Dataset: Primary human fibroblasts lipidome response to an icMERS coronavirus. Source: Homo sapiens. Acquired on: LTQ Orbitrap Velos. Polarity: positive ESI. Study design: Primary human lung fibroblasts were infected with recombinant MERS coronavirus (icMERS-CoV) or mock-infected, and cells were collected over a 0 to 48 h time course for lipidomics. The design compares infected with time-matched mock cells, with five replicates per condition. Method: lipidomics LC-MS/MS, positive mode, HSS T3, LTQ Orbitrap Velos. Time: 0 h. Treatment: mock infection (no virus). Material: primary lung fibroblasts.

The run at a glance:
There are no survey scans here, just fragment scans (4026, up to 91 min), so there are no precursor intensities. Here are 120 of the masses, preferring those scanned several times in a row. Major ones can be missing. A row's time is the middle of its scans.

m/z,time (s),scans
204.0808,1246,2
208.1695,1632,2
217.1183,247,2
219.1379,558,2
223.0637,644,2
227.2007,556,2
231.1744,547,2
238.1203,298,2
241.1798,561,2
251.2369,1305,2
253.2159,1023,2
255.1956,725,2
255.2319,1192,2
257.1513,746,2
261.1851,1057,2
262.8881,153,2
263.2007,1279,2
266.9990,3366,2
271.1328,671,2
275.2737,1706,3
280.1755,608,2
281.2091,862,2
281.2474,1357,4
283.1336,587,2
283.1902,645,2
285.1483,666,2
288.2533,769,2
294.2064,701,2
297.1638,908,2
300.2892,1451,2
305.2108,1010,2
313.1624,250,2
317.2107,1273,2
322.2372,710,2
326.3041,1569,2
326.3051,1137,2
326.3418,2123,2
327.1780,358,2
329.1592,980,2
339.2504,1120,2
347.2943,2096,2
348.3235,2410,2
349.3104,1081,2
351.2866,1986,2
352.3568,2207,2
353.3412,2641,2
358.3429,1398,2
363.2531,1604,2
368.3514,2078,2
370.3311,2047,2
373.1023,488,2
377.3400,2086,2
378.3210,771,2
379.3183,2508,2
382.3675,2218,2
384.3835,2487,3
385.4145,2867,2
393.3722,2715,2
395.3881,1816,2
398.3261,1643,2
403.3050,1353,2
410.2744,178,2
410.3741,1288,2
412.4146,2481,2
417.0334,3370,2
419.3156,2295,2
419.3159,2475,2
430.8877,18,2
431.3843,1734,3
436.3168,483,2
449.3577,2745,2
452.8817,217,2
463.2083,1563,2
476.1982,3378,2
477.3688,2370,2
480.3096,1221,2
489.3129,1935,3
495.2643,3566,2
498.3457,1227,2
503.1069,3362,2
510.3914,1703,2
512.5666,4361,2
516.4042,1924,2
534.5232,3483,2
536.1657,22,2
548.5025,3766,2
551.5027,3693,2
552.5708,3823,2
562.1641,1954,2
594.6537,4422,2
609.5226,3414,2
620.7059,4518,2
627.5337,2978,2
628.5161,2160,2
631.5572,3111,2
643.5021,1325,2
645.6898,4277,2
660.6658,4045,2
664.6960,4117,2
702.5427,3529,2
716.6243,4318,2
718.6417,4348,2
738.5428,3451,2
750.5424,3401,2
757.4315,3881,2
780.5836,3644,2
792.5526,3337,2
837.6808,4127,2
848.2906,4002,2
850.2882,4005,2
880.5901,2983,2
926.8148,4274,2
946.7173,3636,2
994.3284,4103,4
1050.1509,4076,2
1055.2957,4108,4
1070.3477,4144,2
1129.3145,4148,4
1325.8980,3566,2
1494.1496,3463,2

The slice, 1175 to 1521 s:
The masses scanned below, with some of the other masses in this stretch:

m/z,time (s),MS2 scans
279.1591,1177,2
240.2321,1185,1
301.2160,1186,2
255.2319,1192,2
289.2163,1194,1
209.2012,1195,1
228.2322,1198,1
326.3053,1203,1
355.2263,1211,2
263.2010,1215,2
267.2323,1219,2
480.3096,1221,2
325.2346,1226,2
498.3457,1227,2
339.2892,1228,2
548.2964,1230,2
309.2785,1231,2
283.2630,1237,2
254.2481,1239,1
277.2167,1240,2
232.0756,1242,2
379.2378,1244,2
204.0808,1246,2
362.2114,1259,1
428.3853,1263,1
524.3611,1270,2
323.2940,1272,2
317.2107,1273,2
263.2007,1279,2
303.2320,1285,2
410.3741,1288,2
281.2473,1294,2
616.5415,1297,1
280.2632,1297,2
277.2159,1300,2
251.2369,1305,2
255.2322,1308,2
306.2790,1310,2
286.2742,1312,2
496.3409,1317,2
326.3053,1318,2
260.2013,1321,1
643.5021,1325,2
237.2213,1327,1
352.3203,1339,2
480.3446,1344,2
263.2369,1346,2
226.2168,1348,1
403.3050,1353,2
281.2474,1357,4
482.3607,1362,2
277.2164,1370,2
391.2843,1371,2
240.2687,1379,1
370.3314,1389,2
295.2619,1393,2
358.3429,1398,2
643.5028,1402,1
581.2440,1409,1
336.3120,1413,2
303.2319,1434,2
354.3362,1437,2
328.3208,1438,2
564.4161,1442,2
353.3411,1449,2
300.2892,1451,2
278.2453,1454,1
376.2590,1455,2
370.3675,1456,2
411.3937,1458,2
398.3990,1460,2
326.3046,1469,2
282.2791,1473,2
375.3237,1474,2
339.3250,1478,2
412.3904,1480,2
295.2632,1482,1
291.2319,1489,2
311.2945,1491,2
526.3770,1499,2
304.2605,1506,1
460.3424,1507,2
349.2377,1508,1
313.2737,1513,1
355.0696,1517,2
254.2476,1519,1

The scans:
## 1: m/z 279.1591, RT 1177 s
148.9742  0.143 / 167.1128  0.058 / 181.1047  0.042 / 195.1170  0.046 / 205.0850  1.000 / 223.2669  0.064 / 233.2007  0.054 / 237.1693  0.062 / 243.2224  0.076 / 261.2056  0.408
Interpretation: Likely formula C16H22O4 ([M+H]+, ion C16H23O4+). This scan alone may not settle the call. Confidence 0.93.
Peak formulas, by exact mass:
- m/z 195.1170 C15H15+
- m/z 205.0850 C12H13O3+ loss of C4H10O

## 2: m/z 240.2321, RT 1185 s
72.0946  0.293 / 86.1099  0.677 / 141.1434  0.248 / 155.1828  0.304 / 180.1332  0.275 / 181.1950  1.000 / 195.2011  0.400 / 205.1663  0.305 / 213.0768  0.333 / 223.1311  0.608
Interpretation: Tentative composition C15H30NO+. Some main peaks are unassigned, so the spectrum may be mixed.

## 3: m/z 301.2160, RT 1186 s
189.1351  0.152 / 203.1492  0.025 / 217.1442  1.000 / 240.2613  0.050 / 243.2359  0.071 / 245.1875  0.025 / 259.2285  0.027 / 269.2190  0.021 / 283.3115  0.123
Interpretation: Composition C20H29O2+; not identified further. This scan alone may not settle the call. Some main peaks are unassigned, so the spectrum may be mixed.

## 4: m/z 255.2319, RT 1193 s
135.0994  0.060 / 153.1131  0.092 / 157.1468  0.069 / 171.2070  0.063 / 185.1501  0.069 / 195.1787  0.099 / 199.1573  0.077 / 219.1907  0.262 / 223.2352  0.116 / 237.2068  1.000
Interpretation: Composition C16H31O2+; not identified further. This scan alone may not settle the call. Some main peaks are unassigned, so the spectrum may be mixed.

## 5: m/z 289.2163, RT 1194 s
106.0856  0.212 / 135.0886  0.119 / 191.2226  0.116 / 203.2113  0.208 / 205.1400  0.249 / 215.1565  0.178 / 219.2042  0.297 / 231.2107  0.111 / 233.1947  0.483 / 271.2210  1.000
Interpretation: Composition C19H29O2+; not identified further. This scan alone may not settle the call. Some main peaks are unassigned, so the spectrum may be mixed.

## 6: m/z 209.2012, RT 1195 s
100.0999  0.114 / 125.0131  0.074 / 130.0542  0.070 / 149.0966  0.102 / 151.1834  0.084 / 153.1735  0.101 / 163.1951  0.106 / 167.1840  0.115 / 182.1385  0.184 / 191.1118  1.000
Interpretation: Precursor loses CH2O2 to 163.1951. Formula: undetermined. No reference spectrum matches.

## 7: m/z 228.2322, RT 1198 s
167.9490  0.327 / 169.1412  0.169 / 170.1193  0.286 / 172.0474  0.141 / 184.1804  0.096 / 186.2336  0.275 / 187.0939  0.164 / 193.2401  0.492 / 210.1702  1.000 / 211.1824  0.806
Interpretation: Tentative composition C14H30NO+. This scan alone may not settle the call.

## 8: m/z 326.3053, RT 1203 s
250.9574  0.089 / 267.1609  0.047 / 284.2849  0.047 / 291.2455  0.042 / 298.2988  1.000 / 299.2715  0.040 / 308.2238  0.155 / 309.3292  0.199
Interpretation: Composition C20H40NO2+; not identified further. Some main peaks are unassigned, so the spectrum may be mixed.

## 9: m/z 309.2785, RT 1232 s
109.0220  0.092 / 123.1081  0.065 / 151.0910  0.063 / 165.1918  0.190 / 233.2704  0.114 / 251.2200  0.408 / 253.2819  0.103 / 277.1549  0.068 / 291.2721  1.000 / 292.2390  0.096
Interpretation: Tentative composition C20H37O2+.

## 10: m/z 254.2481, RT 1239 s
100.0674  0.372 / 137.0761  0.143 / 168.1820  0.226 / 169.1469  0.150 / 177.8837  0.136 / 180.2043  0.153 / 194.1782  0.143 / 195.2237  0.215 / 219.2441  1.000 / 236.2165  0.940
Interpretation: Formula: undetermined. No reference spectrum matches.

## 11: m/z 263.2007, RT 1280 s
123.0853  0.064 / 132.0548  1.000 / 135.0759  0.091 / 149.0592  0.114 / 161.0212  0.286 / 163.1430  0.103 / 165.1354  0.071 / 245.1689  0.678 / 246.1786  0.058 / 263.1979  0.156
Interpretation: Composition C17H27O2+; not identified further. This scan alone may not settle the call. Some main peaks are unassigned, so the spectrum may be mixed.

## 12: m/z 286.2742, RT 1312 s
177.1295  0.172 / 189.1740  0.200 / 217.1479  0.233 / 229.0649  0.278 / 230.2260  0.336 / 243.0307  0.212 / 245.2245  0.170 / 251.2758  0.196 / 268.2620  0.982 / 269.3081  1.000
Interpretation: Tentative composition C17H36NO2+. Some main peaks are unassigned, so the spectrum may be mixed.

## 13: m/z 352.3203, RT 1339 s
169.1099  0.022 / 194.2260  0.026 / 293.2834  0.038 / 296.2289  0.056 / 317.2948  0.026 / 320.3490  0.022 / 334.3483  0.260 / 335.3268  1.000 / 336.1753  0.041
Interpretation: Composition C22H42NO2+; not identified further. This scan alone may not settle the call. Some main peaks are unassigned, so the spectrum may be mixed.

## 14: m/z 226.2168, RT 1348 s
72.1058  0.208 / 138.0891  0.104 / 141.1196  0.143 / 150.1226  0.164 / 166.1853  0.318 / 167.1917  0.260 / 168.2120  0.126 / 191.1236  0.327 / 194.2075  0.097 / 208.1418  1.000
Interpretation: Formula: undetermined. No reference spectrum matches.

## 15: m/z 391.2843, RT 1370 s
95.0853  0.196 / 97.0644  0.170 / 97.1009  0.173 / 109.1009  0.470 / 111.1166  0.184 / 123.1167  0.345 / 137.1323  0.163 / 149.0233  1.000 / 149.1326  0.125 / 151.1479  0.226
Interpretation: Composition C24H39O4+; not identified further. Confidence 0.94.
Peak formulas, by exact mass:
- m/z 95.0853 C7H11+
- m/z 97.0644 C6H9O+
- m/z 97.1009 C7H13+
- m/z 109.1009 C8H13+
- m/z 111.1166 C8H15+
- m/z 123.1167 C9H15+
- m/z 137.1323 C10H17+
- m/z 149.0233 C8H5O3+
- m/z 149.1326 C11H17+
- m/z 151.1479 C11H19+

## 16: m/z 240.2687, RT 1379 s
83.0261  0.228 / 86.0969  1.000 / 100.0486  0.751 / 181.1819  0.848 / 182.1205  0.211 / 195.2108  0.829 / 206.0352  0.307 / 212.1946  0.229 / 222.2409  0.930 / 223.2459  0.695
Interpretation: Composition C16H34N+; not identified further. Some main peaks are unassigned, so the spectrum may be mixed.

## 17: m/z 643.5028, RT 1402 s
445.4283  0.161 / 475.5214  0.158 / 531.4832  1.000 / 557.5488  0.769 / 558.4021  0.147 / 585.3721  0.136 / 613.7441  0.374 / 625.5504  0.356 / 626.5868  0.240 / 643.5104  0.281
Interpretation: Likely inorganic or metal-containing ion. Confidence 0.65.

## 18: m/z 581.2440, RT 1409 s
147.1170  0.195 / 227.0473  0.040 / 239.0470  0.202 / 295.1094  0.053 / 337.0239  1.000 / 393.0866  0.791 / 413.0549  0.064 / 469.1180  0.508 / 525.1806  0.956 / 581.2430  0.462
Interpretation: Precursor loses C4H8 to 525.1806. By mass alone: 147.1170 C11H15+. Formula: undetermined. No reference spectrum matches.

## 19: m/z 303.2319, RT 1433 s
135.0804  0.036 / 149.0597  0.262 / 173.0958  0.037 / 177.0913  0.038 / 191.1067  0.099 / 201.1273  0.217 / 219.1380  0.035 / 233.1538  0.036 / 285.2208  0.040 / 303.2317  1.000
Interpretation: Composition C20H31O2+; not identified further. Confidence 0.99.
Peak formulas, by exact mass:
- m/z 135.0804 C9H11O+ loss of C11H20O
- m/z 149.0597 C9H9O2+ loss of C11H22
- m/z 173.0958 C12H13O+ loss of C8H18O
- m/z 177.0913 C11H13O2+ loss of C9H18
- m/z 191.1067 C12H15O2+ loss of C8H16
- m/z 201.1273 C14H17O+ loss of C6H14O
- m/z 219.1380 C14H19O2+ loss of C6H12
- m/z 233.1538 C15H21O2+ loss of C5H10
- m/z 285.2208 C20H29O+ loss of H2O
- m/z 303.2317 precursor

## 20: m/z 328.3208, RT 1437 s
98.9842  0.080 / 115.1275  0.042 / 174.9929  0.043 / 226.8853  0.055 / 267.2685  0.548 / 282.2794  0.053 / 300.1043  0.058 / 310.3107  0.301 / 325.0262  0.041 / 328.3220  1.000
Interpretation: Composition C20H42NO2+; not identified further. Confidence 0.98.
Peak formulas, by exact mass:
- m/z 267.2685 C18H35O+ loss of C2H7NO
- m/z 282.2794 C18H36NO+ loss of C2H6O
- m/z 310.3107 C20H40NO+ loss of H2O
- m/z 328.3220 precursor
Structure candidates for C20H41NO2 [M+H]+, most likely first:
- 6-(tetradecylamino)hexanoic acid, CCCCCCCCCCCCCCNCCCCCC(=O)O (16%)
- N,N-Dimethylsphingosine, CCCCCCCCCCCCCC=CC(O)C(CO)N(C)C (11%)
- NAE 18:0, CCCCCCCCCCCCCCCCCC(=O)NCCO (7%)
- something else (66%)

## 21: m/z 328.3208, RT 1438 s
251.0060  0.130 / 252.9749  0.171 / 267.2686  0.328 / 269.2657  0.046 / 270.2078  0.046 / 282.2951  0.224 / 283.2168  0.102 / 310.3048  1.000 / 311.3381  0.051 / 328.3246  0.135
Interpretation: Composition C20H42NO2+; not identified further. Some main peaks are unassigned, so the spectrum may be mixed.

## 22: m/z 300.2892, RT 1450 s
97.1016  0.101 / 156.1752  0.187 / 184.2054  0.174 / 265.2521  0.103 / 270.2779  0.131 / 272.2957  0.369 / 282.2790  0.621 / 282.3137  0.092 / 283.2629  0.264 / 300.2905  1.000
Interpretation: Likely formula C18H37NO2 ([M+H]+, ion C18H38NO2+). Confidence 0.94.
Peak formulas, by exact mass:
- m/z 97.1016 C7H13+
- m/z 156.1752 C10H22N+ loss of C8H16O2
- m/z 184.2054 C12H26N+ loss of C6H12O2
- m/z 265.2521 C18H33O+ loss of H2O + NH3
- m/z 270.2779 C17H36NO+ loss of CH2O
- m/z 282.2790 C18H36NO+ loss of H2O
- m/z 283.2629 C18H35O2+ loss of NH3
- m/z 300.2905 precursor

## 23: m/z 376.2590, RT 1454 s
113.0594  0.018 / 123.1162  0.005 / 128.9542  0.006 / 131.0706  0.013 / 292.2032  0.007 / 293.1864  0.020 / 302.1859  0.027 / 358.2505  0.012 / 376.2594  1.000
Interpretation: Likely formula C21H33N3O3 ([M+H]+, ion C21H34N3O3+). Confidence 0.90.
Peak formulas, by exact mass:
- m/z 113.0594 C6H9O2+
- m/z 123.1162 C9H15+
- m/z 131.0706 C6H11O3+
- m/z 292.2032 C18H28O3+•
- m/z 293.1864 C16H25N2O3+ loss of C5H9N
- m/z 302.1859 C17H24N3O2+ loss of C4H10O
- m/z 376.2594 precursor
Structure candidates for C21H33N3O3 [M+H]+, most likely first:
- CC(C)(C)C(=O)Nc1cc(NC(=O)C(C)(C)C)cc(NC(=O)C(C)(C)C)c1 (55%)
- N-[3,5-bis(2-methylbutanoylamino)phenyl]-2-methylbutanamide, CCC(C)C(=O)Nc1cc(NC(=O)C(C)CC)cc(NC(=O)C(C)CC)c1 (10%)
- CC(C)(C)C(=O)Nc1ccc(NC(=O)C(C)(C)C)c(NC(=O)C(C)(C)C)c1 (3%)
- something else (32%)

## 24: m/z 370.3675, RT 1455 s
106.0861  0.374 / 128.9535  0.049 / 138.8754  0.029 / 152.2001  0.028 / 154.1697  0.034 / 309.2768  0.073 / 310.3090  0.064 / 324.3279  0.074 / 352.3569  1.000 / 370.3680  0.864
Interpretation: Composition C23H48NO2+; not identified further. Confidence 1.00.
Peak formulas, by exact mass:
- m/z 106.0861 C4H12NO2+
- m/z 310.3090 C20H40NO+ loss of C3H8O
- m/z 352.3569 C23H46NO+ loss of H2O
- m/z 370.3680 precursor

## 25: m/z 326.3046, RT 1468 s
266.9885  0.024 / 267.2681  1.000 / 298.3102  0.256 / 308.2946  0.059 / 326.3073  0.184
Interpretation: Likely formula C20H39NO2 ([M+H]+, ion C20H40NO2+). Confidence 0.74.
Peak formulas, by exact mass:
- m/z 267.2681 C18H35O+ loss of C2H5NO
- m/z 298.3102 C19H40NO+ loss of CO
- m/z 308.2946 C20H38NO+ loss of H2O
- m/z 326.3073 precursor
Structure candidates for C20H39NO2 [M+H]+, most likely first:
- N-(2-oxoethyl)octadecanamide, CCCCCCCCCCCCCCCCCC(=O)NCC=O (26%)
- something else (74%)

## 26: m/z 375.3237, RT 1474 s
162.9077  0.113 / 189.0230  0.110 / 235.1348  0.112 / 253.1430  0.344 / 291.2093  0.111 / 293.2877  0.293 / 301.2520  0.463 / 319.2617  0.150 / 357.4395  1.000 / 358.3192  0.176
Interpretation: Tentative composition C23H44NaO2+. This ion alone may not settle the call.

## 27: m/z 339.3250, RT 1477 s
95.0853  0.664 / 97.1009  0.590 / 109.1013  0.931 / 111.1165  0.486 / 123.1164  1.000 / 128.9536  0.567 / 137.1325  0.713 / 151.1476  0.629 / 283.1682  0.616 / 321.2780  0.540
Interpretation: Composition C22H43O2+; not identified further. Confidence 0.96.
Peak formulas, by exact mass:
- m/z 95.0853 C7H11+
- m/z 97.1009 C7H13+
- m/z 109.1013 C8H13+
- m/z 111.1165 C8H15+
- m/z 123.1164 C9H15+
- m/z 137.1325 C10H17+
- m/z 151.1476 C11H19+ loss of C11H24O2

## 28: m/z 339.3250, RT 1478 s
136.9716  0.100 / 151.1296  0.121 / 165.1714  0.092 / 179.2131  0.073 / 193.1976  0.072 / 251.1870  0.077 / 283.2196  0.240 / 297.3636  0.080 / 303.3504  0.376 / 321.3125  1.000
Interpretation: Tentative composition C22H43O2+.

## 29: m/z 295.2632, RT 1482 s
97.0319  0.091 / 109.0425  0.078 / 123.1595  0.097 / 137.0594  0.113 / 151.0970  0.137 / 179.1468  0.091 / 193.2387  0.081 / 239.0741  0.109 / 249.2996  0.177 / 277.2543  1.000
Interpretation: Tentative composition C19H35O2+.

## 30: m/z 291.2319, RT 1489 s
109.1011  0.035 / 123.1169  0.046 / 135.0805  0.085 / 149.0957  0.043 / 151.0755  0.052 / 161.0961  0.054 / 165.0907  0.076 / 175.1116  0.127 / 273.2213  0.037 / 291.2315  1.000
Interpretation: Composition C19H31O2+; not identified further. Confidence 0.97.
Peak formulas, by exact mass:
- m/z 109.1011 C8H13+ loss of C11H18O2
- m/z 123.1169 C9H15+ loss of C10H16O2
- m/z 135.0805 C9H11O+ loss of C10H20O
- m/z 149.0957 C10H13O+ loss of C9H18O
- m/z 151.0755 C9H11O2+ loss of C10H20
- m/z 161.0961 C11H13O+ loss of C8H18O
- m/z 165.0907 C10H13O2+ loss of C9H18
- m/z 175.1116 C12H15O+ loss of C7H16O
- m/z 273.2213 C19H29O+ loss of H2O
- m/z 291.2315 precursor

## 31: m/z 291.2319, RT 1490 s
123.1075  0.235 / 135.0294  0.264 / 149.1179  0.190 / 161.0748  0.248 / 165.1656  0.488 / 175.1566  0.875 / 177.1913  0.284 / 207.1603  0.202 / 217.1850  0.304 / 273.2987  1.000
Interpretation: Composition C19H31O2+; not identified further. This scan alone may not settle the call. Some main peaks are unassigned, so the spectrum may be mixed.

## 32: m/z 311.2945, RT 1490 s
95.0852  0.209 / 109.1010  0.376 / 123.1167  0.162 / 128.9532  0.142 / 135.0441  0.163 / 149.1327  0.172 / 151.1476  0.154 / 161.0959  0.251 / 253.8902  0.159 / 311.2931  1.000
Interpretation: Likely formula C20H38O2 ([M+H]+, ion C20H39O2+). Confidence 0.78.
Peak formulas, by exact mass:
- m/z 95.0852 C7H11+
- m/z 109.1010 C8H13+
- m/z 123.1167 C9H15+ loss of C11H24O2
- m/z 149.1327 C11H17+
- m/z 151.1476 C11H19+ loss of C9H20O2
- m/z 311.2931 precursor

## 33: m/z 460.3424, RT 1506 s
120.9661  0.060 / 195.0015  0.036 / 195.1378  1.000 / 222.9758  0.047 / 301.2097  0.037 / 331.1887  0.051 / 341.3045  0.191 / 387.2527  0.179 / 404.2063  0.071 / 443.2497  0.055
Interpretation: Composition C28H46NO4+; not identified further. Confidence 0.93.
Peak formulas, by exact mass:
- m/z 195.1378 C12H19O2+
- m/z 341.3045 C21H41O3+ loss of C7H5NO
- m/z 387.2527 C24H35O4+ loss of C4H11N
Structure candidates for C28H42O4 [M+NH4]+, most likely first:
- CC(C)(C)c1cc(OOc2cc(C(C)(C)C)c(O)c(C(C)(C)C)c2)cc(C(C)(C)C)c1O (21%)
- something else (79%)

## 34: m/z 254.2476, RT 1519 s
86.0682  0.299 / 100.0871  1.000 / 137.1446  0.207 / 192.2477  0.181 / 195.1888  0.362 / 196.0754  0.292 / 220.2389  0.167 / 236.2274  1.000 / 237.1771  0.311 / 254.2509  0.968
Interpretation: Formula: undetermined. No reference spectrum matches.

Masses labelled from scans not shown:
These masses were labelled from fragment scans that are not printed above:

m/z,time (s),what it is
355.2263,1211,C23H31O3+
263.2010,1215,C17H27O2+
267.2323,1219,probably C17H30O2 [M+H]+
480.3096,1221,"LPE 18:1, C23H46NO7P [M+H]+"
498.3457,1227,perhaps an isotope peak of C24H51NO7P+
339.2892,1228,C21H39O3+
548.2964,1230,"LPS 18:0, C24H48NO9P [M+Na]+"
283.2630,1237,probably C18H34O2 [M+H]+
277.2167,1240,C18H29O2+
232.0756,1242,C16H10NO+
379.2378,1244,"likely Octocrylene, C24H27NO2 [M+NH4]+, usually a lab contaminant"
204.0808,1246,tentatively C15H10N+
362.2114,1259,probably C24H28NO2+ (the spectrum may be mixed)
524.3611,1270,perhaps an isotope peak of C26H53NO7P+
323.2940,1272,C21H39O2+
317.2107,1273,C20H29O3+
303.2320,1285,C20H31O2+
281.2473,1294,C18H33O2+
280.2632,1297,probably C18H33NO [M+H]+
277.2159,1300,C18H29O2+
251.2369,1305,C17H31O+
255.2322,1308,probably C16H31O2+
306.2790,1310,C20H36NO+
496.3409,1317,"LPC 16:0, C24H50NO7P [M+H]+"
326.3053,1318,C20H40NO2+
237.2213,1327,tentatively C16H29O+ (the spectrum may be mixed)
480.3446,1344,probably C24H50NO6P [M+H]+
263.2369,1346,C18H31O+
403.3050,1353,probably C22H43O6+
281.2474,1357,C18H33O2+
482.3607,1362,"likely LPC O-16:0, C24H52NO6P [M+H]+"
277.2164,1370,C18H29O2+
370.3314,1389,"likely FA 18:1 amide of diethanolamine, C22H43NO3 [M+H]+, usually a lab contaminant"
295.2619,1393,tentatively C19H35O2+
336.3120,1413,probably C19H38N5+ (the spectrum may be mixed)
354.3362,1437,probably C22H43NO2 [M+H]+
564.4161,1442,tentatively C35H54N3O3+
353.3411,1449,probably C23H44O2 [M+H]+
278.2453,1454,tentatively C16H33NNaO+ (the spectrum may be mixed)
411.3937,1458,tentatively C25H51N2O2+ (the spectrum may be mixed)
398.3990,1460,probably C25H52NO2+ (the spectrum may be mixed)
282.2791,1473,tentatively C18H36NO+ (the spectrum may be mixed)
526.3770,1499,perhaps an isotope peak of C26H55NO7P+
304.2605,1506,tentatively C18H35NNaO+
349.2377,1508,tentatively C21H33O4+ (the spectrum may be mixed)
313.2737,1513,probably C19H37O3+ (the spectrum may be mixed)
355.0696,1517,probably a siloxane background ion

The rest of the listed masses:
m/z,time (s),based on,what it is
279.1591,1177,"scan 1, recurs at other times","probably C16H22O4 [M+H]+ (perhaps background, or a peak's tail)"
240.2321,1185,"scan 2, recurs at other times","tentatively C15H30NO+ (the spectrum may be mixed) (perhaps background, or a peak's tail)"
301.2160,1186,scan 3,probably C20H29O2+ (the spectrum may be mixed)
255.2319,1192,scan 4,probably C16H31O2+ (the spectrum may be mixed)
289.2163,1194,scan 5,probably C19H29O2+ (the spectrum may be mixed)
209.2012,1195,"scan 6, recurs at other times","unlabelled (perhaps background, or a peak's tail)"
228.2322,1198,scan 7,tentatively C14H30NO+
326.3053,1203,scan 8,probably C20H40NO2+ (the spectrum may be mixed)
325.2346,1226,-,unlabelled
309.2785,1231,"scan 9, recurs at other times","tentatively C20H37O2+ (perhaps background, or a peak's tail)"
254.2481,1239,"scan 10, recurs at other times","unlabelled (perhaps background, or a peak's tail)"
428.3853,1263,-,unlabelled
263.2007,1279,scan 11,probably C17H27O2+ (the spectrum may be mixed)
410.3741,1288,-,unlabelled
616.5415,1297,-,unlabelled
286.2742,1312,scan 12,tentatively C17H36NO2+ (the spectrum may be mixed)
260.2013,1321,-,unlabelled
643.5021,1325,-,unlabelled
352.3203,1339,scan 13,probably C22H42NO2+ (the spectrum may be mixed)
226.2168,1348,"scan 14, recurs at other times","unlabelled (perhaps background, or a peak's tail)"
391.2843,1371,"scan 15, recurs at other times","C24H39O4+ (perhaps background, or a peak's tail)"
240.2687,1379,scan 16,probably C16H34N+ (the spectrum may be mixed)
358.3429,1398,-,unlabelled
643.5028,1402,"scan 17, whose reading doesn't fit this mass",unlabelled
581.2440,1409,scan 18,unlabelled
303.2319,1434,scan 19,C20H31O2+
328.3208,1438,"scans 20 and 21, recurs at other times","C20H42NO2+ (perhaps background, or a peak's tail)"
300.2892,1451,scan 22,probably C18H37NO2 [M+H]+
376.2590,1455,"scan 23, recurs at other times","probably C21H33N3O3 [M+H]+ (perhaps background, or a peak's tail)"
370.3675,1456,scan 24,C23H48NO2+
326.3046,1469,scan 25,probably C20H39NO2 [M+H]+
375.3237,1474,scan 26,tentatively C23H44NaO2+
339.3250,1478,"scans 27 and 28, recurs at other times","C22H43O2+ (perhaps background, or a peak's tail)"
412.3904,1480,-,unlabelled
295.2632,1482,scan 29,tentatively C19H35O2+
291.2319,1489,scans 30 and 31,C19H31O2+
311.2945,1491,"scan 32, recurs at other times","probably C20H38O2 [M+H]+ (perhaps background, or a peak's tail)"
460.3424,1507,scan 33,C28H46NO4+
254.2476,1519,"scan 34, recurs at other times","unlabelled (perhaps background, or a peak's tail)"